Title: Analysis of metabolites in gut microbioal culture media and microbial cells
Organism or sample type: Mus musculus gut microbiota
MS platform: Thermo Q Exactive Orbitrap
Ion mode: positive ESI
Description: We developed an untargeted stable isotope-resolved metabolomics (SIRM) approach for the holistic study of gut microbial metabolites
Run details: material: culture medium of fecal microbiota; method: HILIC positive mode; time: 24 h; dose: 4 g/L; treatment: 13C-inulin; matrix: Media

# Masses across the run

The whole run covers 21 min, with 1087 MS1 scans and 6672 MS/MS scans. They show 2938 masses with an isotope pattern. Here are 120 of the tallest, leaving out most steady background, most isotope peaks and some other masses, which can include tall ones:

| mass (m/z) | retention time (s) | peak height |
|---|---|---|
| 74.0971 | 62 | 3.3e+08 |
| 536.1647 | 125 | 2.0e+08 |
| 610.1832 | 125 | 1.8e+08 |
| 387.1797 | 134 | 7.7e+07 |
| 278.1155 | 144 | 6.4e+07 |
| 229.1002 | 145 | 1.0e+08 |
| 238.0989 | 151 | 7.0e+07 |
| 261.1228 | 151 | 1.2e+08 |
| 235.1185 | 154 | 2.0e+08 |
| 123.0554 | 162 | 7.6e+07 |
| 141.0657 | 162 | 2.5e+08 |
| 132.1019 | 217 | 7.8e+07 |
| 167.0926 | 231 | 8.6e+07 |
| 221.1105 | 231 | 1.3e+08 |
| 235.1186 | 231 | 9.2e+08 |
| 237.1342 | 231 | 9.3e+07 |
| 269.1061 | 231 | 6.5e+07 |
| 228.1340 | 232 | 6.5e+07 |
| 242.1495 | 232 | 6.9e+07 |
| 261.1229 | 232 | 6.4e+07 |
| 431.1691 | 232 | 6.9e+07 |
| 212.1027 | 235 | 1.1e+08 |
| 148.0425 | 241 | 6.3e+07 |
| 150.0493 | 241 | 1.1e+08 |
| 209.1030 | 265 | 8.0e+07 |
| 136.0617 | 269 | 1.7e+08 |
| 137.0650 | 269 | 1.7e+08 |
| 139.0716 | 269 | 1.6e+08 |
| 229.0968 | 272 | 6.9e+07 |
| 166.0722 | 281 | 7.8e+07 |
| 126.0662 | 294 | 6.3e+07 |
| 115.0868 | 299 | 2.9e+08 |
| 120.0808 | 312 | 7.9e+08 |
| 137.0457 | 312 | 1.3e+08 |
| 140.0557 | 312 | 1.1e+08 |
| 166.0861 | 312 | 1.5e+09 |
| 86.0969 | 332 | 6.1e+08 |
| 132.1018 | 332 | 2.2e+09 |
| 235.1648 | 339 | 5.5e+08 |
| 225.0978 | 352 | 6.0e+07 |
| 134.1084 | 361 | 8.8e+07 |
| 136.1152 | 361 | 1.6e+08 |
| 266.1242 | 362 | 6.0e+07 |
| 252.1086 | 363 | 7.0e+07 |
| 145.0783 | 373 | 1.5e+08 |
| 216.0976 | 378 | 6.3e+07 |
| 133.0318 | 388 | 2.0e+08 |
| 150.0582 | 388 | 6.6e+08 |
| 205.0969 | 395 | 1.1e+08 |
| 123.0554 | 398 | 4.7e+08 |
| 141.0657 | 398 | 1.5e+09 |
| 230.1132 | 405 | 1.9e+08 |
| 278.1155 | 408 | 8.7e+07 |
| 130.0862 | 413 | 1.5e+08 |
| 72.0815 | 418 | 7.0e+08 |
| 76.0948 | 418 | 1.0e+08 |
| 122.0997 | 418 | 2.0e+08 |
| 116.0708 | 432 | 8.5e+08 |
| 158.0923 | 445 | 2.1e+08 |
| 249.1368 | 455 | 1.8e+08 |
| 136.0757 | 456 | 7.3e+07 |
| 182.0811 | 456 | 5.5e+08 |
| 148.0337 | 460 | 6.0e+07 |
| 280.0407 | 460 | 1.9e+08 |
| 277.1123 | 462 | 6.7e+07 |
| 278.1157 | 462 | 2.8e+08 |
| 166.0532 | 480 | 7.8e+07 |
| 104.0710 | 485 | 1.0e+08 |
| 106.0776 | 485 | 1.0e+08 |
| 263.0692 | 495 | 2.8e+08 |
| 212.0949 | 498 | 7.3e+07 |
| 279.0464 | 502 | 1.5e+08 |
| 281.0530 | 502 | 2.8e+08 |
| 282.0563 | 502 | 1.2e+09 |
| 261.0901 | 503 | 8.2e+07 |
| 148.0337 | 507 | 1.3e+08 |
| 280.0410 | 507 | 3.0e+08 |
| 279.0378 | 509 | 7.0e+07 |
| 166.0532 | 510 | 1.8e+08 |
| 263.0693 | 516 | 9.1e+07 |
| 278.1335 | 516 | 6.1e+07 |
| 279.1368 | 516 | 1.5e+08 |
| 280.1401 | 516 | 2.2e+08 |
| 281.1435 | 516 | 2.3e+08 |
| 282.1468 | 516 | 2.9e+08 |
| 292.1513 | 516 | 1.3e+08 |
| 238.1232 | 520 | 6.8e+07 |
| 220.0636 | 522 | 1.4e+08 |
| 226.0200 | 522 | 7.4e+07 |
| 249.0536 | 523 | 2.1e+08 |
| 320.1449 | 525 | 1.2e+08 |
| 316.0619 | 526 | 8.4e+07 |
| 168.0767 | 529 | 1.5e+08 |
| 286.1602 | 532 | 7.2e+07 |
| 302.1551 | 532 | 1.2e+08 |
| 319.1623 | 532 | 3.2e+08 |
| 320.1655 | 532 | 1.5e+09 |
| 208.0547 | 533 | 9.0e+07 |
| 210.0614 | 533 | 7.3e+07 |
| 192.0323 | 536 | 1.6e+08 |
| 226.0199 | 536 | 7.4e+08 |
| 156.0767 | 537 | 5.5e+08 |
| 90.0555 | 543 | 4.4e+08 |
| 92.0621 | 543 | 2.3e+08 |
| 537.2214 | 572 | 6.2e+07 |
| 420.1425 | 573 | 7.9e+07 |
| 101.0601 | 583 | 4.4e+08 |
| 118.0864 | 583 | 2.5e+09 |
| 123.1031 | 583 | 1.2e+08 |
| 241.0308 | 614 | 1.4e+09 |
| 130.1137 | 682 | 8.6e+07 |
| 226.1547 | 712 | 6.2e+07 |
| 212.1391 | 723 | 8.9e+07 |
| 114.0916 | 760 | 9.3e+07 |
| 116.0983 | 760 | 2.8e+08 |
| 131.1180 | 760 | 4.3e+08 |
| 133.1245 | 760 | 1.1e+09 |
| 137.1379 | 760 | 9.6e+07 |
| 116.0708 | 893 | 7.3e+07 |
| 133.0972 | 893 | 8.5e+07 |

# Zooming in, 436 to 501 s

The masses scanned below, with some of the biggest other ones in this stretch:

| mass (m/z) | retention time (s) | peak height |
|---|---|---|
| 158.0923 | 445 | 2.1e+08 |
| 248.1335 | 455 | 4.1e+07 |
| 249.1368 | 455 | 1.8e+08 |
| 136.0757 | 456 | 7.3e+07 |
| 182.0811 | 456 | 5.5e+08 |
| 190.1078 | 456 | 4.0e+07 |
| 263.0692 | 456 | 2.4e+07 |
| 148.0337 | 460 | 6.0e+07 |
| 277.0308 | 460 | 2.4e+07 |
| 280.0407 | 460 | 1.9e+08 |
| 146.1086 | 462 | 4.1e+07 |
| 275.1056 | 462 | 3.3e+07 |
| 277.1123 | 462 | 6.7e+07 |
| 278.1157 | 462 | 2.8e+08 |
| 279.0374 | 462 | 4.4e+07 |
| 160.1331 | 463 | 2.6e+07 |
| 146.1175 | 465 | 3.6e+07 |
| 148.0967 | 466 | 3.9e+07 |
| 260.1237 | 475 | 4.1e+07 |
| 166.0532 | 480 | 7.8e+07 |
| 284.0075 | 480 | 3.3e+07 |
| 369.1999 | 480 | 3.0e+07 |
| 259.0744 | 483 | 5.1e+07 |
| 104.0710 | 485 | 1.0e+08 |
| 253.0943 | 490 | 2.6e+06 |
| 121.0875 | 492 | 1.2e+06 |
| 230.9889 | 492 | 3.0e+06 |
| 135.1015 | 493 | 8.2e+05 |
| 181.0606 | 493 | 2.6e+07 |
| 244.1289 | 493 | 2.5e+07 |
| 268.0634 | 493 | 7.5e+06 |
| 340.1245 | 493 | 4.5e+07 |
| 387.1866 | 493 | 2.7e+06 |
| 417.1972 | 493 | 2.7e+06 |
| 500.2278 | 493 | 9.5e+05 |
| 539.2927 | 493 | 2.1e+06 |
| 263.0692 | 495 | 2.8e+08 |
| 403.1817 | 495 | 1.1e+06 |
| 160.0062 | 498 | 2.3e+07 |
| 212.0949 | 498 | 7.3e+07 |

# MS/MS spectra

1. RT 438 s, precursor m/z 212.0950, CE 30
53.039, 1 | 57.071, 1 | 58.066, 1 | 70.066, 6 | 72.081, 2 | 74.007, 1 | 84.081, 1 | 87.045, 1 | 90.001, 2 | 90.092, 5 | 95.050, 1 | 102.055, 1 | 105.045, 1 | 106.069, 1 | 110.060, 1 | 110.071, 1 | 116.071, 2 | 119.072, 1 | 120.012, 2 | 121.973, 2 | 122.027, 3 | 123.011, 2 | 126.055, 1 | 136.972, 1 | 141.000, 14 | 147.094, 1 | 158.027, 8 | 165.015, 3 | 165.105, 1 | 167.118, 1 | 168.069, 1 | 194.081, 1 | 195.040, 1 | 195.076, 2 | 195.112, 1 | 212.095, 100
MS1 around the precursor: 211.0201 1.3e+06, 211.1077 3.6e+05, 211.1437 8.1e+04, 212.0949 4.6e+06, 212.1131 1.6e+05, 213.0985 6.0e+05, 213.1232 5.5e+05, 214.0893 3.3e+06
Composition C7H18NO4S+; not identified further. A better scan would help confirm this.

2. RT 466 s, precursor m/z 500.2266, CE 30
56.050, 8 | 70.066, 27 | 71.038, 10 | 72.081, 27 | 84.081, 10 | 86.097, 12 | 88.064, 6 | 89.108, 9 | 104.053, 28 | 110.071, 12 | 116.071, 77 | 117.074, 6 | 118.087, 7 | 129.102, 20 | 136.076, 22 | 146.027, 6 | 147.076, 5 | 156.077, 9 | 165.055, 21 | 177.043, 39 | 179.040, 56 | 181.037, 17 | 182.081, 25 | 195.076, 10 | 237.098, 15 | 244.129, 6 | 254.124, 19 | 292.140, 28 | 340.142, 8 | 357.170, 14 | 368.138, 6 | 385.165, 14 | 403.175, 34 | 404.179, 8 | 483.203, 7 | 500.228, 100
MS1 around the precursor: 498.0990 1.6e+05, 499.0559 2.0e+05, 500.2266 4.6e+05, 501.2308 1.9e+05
Low-mass fragments fit 156.077 C6H10N3O2+, 147.076 C5H11N2O3+, 118.087 C5H12NO2+, 116.071 C5H10NO2+, 110.071 C5H8N3+, 89.108 C4H13N2+, 86.097 C5H12N+, 84.081 C5H10N+, 72.081 C4H10N+, 70.066 C4H8N+, 56.050 C3H6N+. Often a marker: 110.071 (histidine immonium), 86.097 (leucine or isoleucine immonium), 70.066 (proline immonium); isomers are possible.

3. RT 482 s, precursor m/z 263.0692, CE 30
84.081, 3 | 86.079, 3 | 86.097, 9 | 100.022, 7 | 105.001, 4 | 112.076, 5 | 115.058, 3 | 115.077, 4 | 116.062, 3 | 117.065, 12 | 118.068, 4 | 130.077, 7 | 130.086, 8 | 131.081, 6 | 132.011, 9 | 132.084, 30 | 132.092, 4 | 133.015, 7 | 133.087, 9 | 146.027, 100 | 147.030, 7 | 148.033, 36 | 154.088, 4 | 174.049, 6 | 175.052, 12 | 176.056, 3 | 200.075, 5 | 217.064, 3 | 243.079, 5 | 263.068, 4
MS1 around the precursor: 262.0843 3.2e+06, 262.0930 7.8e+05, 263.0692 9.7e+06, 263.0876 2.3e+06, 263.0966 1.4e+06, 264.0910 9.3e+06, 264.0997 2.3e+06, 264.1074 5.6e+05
Likely formula C9H14N2O5S ([M+H]+, ion C9H15N2O5S+). A better scan would help confirm this. Estimated probability 0.93.
Assigned peaks:
m/z 86.097 C5H12N+
m/z 100.022 C4H6NS+
m/z 112.076 C6H10NO+
m/z 117.065 C4H9N2O2+
m/z 130.086 C6H12NO2+
m/z 132.011 C4H6NO2S+
m/z 132.084 C6H14NS+
m/z 146.027 C5H8NO2S+
m/z 263.068 C9H15N2O5S+ (precursor)
Chance of each structure for C9H14N2O5S [M+H]+:
0.17 CC(NC(=O)C1(C)NC(C(=O)O)CS1)C(=O)O (in silico)
0.83 not listed

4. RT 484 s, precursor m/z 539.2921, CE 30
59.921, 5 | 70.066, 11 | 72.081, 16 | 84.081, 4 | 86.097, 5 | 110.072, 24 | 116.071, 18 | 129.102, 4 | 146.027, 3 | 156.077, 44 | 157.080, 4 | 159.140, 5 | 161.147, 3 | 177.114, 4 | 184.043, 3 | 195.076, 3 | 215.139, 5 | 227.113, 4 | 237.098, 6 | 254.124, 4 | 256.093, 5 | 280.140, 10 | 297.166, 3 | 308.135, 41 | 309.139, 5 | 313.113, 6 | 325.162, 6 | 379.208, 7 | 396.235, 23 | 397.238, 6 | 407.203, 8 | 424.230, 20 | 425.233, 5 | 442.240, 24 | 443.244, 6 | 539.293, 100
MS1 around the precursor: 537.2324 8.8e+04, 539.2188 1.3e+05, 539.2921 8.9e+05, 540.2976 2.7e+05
Candidate ion formulas, none certain: C22H43N4O11+ 0.64. Assuming C22H43N4O11+: fragments: 442.240 C17H36N3O10+, 424.230 C17H34N3O9+, 407.203 C17H31N2O9+, 396.235 C16H34N3O8+, 379.208 C16H31N2O8+, 325.162 C12H25N2O8+, 313.113 C11H21O10+, 308.135 C12H22NO8+, 297.166 C11H25N2O7+, 280.140 C11H22NO7+, 256.093 C10H14N3O5+, 254.124 C9H20NO7+, 215.139 C10H19N2O3+, 195.076 C9H11N2O3+, 177.114 C9H13N4+, 156.077 C6H10N3O2+, 129.102 C6H13N2O+, 116.071 C5H10NO2+, 110.072 C5H8N3+, 86.097 C5H12N+, 84.081 C5H10N+, 72.081 C4H10N+, 70.066 C4H8N+.

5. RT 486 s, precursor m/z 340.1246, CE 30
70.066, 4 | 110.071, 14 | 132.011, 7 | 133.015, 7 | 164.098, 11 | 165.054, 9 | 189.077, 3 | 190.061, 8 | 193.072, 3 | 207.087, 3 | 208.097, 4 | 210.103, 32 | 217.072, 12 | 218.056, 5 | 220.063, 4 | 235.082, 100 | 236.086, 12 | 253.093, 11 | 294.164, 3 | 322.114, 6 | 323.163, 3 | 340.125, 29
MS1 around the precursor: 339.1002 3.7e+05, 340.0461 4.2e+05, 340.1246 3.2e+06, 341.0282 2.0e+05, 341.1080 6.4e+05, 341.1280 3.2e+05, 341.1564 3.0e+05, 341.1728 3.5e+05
Candidate ion formulas, none certain: C13H18N5O6+ 0.68. The first would be C13H17N5O6 as [M+H]+. Assuming C13H18N5O6+: assigned ions: 322.114 C13H16N5O5+, 253.093 C10H13N4O4+, 235.082 C10H11N4O3+, 218.056 C10H8N3O3+, 190.061 C9H8N3O2+, 165.054 C9H9O3+, 110.071 C5H8N3+, 70.066 C4H8N+.

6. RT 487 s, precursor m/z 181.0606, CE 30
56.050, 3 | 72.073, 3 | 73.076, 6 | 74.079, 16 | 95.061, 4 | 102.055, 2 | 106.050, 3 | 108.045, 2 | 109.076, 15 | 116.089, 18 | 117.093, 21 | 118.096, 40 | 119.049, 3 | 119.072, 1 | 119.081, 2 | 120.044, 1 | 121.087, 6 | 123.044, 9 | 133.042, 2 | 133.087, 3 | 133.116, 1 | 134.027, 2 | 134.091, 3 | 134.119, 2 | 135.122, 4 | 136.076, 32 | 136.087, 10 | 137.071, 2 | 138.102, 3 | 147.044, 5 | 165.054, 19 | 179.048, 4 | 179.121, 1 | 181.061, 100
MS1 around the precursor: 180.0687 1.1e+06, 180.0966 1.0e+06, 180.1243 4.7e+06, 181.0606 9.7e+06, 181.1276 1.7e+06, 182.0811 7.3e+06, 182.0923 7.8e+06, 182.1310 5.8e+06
Composition C8H9N2O3+; not identified further. This ion alone may not settle the call. Much of the strong signal is not assigned to this ion.

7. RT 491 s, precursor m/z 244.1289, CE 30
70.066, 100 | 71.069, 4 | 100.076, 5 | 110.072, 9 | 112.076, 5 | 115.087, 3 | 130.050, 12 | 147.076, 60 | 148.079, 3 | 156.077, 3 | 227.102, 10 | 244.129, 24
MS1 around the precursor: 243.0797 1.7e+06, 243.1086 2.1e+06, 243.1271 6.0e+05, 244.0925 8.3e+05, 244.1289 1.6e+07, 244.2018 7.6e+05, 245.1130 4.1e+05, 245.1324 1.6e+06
Tentatively Pro-Gln, NC(=O)CCC(NC(=O)C1CCCN1)C(=O)O or a related isomer (C10H17N3O4, [M+H]+). Estimated probability 0.60.
Assigned peaks:
m/z 70.066 C4H8N+
m/z 100.076 C5H10NO+
m/z 110.072 C5H8N3+
m/z 112.076 C6H10NO+
m/z 130.050 C5H8NO3+
m/z 147.076 C5H11N2O3+
m/z 227.102 C10H15N2O4+
m/z 244.129 C10H18N3O4+ (precursor)

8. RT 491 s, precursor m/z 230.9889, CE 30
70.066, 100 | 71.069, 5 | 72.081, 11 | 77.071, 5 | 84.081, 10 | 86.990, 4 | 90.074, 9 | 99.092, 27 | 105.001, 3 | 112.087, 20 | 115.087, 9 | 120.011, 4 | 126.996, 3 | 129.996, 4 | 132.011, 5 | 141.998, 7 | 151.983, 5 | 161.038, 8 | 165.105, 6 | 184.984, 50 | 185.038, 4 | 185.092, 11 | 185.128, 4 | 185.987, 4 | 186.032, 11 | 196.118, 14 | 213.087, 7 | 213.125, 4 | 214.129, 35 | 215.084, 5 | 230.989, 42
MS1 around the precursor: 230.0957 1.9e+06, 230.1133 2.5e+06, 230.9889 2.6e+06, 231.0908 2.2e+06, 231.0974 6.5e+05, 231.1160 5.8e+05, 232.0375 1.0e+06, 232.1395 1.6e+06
Losses from the precursor: CH2O2 to 184.984. The spectrum may be mixed.

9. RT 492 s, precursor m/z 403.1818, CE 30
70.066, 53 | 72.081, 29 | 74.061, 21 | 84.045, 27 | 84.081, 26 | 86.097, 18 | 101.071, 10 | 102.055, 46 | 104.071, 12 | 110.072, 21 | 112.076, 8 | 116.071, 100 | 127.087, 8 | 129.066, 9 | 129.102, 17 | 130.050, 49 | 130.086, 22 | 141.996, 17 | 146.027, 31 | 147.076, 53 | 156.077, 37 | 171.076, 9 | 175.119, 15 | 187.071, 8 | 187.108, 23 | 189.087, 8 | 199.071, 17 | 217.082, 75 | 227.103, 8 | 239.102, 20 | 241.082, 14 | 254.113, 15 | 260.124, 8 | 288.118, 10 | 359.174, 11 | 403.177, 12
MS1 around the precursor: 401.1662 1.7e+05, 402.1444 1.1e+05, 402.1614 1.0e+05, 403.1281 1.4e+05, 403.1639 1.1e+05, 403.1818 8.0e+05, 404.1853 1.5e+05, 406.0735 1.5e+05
Candidate ion formulas, none certain: C16H27N4O8+ 0.53. The first would be C16H26N4O8 as [M+H]+. Assuming C16H27N4O8+: assigned ions: 288.118 C11H18N3O6+, 260.124 C10H18N3O5+, 254.113 C11H16N3O4+, 241.082 C10H13N2O5+, 239.102 C11H15N2O4+, 227.103 C10H15N2O4+, 217.082 C8H13N2O5+, 199.071 C8H11N2O4+, 189.087 C7H13N2O4+, 187.108 C8H15N2O3+, 187.071 C7H11N2O4+, 175.119 C6H15N4O2+, 171.076 C7H11N2O3+, 156.077 C6H10N3O2+, 147.076 C5H11N2O3+, 130.086 C6H12NO2+, 130.050 C5H8NO3+, 129.102 C6H13N2O+, 129.066 C5H9N2O2+, 127.087 C6H11N2O+, 116.071 C5H10NO2+, 112.076 C6H10NO+, 110.072 C5H8N3+, 104.071 C4H10NO2+, 102.055 C4H8NO2+, 101.071 C4H9N2O+, 86.097 C5H12N+, 84.081 C5H10N+, 84.045 C4H6NO+, 74.061 C3H8NO+, 72.081 C4H10N+, 70.066 C4H8N+.

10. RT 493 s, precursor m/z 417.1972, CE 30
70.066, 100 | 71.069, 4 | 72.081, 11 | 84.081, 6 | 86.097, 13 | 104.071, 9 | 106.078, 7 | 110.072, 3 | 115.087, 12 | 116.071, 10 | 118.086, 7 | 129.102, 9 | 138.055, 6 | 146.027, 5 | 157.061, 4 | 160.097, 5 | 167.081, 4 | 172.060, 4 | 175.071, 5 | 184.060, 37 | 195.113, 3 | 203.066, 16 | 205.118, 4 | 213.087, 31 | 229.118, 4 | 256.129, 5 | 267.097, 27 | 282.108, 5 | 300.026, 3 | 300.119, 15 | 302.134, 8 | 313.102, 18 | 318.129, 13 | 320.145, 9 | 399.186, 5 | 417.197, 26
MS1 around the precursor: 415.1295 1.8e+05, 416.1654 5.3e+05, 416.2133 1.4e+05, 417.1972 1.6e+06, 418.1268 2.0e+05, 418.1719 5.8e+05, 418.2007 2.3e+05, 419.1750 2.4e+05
Best ion formula, uncertain: C17H29N4O8+. This spectrum alone may not be enough to confirm it. Estimated probability 0.62.
Assigned peaks:
m/z 70.066 C4H8N+
m/z 72.081 C4H10N+
m/z 84.081 C5H10N+
m/z 86.097 C5H12N+
m/z 104.071 C4H10NO2+
m/z 115.087 C5H11N2O+
m/z 116.071 C5H10NO2+
m/z 118.086 C5H12NO2+
m/z 129.102 C6H13N2O+
m/z 138.055 C7H8NO2+
m/z 160.097 C7H14NO3+
m/z 172.060 C7H10NO4+
m/z 175.071 C6H11N2O4+
m/z 184.060 C8H10NO4+
m/z 203.066 C7H11N2O5+
m/z 213.087 C9H13N2O4+
m/z 229.118 C10H17N2O4+
m/z 256.129 C11H18N3O4+
m/z 267.097 C12H15N2O5+
m/z 282.108 C12H16N3O5+
m/z 300.119 C12H18N3O6+
m/z 302.134 C12H20N3O6+
m/z 313.102 C13H17N2O7+
m/z 318.129 C12H20N3O7+
m/z 320.145 C12H22N3O7+
m/z 399.186 C17H27N4O7+
m/z 417.197 C17H29N4O8+ (precursor)

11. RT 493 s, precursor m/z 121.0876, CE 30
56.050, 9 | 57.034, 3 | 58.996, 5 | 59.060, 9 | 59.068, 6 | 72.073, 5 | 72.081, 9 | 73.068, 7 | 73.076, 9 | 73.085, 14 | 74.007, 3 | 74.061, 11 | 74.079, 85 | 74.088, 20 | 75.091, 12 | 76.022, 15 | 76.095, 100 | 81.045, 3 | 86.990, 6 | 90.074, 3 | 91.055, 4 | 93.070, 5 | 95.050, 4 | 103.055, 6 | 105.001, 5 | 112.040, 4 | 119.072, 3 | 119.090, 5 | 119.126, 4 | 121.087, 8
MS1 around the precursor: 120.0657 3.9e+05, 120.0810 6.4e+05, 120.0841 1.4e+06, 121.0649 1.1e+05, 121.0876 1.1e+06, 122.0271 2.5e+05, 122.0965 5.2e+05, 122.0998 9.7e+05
Losses from the precursor: CH4S to 73.085. Low-mass fragments fit 72.081 C4H10N+, 56.050 C3H6N+.

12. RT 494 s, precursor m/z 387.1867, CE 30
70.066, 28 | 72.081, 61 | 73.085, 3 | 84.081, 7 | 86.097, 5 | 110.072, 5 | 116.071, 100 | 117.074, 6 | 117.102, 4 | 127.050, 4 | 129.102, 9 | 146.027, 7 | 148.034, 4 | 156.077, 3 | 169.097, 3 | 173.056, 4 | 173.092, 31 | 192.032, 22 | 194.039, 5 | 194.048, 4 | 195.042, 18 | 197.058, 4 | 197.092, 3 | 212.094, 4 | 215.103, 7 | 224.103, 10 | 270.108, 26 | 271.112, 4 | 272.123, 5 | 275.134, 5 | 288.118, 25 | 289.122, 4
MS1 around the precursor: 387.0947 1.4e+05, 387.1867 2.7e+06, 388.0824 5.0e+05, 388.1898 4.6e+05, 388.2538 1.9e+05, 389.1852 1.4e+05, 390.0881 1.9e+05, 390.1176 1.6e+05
Likely formula C16H26N4O7 ([M+H]+, ion C16H27N4O7+). Estimated probability 0.99.
Assigned peaks:
m/z 70.066 C4H8N+
m/z 72.081 C4H10N+
m/z 84.081 C5H10N+
m/z 86.097 C5H12N+
m/z 110.072 C5H8N3+
m/z 116.071 C5H10NO2+
m/z 117.102 C5H13N2O+
m/z 129.102 C6H13N2O+
m/z 173.056 C6H9N2O4+
m/z 173.092 C7H13N2O3+
m/z 215.103 C9H15N2O4+
m/z 224.103 C10H14N3O3+
m/z 270.108 C11H16N3O5+
m/z 272.123 C11H18N3O5+
m/z 275.134 C10H19N4O5+
m/z 288.118 C11H18N3O6+
Chance of each structure for C16H26N4O7 [M+H]+:
0.12 CC(C)C(N)C(=O)NC(CC(=O)O)C(=O)NCC(=O)N1CCCC1C(=O)O (in silico)
0.88 not listed

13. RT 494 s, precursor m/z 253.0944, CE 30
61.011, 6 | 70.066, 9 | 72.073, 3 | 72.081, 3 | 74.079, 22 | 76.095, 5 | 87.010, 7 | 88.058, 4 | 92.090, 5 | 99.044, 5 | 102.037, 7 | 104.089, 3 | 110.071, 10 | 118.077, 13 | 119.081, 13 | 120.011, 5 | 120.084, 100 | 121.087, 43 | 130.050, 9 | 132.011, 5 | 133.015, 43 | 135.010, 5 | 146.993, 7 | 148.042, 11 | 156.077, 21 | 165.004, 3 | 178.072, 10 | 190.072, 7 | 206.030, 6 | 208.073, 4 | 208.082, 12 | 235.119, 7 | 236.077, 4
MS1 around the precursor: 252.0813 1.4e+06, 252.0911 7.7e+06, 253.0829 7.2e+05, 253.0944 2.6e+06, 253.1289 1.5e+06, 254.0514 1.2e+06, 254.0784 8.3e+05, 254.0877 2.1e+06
Low-mass fragments fit 156.077 C6H10N3O2+, 130.050 C5H8NO3+, 110.071 C5H8N3+, 99.044 C5H7O2+, 70.066 C4H8N+. The spectrum may be mixed.

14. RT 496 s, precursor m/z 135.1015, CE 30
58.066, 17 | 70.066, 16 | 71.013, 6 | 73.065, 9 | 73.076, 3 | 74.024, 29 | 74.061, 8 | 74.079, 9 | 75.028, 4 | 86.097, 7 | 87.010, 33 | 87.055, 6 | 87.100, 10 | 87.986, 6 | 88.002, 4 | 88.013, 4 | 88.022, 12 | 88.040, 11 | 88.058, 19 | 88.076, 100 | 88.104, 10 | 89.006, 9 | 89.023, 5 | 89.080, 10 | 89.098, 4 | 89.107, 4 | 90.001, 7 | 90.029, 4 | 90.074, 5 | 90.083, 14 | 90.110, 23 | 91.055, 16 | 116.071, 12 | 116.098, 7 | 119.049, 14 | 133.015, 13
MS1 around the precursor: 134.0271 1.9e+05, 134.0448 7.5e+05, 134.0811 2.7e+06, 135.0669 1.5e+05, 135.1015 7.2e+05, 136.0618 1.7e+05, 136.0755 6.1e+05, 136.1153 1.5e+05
Low-mass fragments fit 88.076 C4H10NO+, 86.097 C5H12N+, 74.061 C3H8NO+, 73.065 C4H9O+, 70.066 C4H8N+, 58.066 C3H8N+. Often a marker: 70.066 (proline immonium); isomers are possible.

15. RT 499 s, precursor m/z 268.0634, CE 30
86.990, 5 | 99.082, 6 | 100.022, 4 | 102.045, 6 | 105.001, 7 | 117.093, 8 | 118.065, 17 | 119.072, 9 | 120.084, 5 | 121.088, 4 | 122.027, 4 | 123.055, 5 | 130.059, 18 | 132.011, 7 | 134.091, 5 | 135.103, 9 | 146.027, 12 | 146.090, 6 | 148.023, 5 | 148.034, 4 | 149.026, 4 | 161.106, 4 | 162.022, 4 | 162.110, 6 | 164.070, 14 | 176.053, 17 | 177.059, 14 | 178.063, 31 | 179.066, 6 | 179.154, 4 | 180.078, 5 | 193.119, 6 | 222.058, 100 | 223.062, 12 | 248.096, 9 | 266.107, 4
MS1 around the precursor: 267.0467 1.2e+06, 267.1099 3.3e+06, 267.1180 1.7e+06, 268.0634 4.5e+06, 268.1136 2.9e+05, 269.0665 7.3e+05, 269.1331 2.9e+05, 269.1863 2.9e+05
Likely formula C12H13NO4S ([M+H]+, ion C12H14NO4S+). Estimated probability 0.98.
Assigned peaks:
m/z 86.990 C3H3OS+
m/z 100.022 C4H6NS+
m/z 105.001 C3H5O2S+
m/z 118.065 C8H8N+
m/z 132.011 C4H6NO2S+
m/z 146.027 C5H8NO2S+
m/z 148.023 C8H6NS+
m/z 162.022 C5H8NO3S+
m/z 164.070 C9H10NO2+
m/z 176.053 C10H10NS+
m/z 178.063 C10H10O3+•
m/z 222.058 C11H12NO2S+

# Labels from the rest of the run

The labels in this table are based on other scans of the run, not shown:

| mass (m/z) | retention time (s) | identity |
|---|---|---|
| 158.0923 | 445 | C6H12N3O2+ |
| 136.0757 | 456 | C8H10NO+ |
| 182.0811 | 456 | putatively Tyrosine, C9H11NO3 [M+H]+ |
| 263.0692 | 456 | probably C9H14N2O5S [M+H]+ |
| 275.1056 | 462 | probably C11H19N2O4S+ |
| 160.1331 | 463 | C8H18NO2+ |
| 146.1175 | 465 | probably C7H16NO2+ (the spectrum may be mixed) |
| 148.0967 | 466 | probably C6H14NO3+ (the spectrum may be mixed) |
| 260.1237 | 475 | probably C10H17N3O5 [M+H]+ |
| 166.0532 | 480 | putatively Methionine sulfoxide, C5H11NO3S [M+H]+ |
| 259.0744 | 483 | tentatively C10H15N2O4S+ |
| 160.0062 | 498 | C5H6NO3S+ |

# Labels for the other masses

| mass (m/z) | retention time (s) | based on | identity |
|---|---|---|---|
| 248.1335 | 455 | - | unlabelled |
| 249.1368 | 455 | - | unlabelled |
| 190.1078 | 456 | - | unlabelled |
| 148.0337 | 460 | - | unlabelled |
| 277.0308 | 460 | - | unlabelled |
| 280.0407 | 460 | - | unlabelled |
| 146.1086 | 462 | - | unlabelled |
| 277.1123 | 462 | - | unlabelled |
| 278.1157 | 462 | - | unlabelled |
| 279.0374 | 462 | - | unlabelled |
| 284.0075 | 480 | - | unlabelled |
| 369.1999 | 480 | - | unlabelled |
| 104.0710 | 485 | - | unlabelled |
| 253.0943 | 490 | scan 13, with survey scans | probably an isotope peak of 252.0912 |
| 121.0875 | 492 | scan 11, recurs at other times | unlabelled (perhaps background, or a peak's tail) |
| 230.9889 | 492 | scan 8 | unlabelled |
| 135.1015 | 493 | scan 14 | unlabelled |
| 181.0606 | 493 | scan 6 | probably C8H9N2O3+ (the spectrum may be mixed) |
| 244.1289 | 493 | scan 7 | tentatively Pro-Gln or an isomer, C10H17N3O4 [M+H]+ |
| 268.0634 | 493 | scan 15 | probably C12H13NO4S [M+H]+ |
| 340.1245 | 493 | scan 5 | unlabelled |
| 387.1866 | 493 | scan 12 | probably C16H26N4O7 [M+H]+ |
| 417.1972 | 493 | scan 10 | tentatively C17H29N4O8+ |
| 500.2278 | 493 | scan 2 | unlabelled |
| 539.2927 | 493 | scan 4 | unlabelled |
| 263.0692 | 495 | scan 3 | probably C9H14N2O5S [M+H]+ |
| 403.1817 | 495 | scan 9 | unlabelled |
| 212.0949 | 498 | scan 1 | probably C7H18NO4S+ |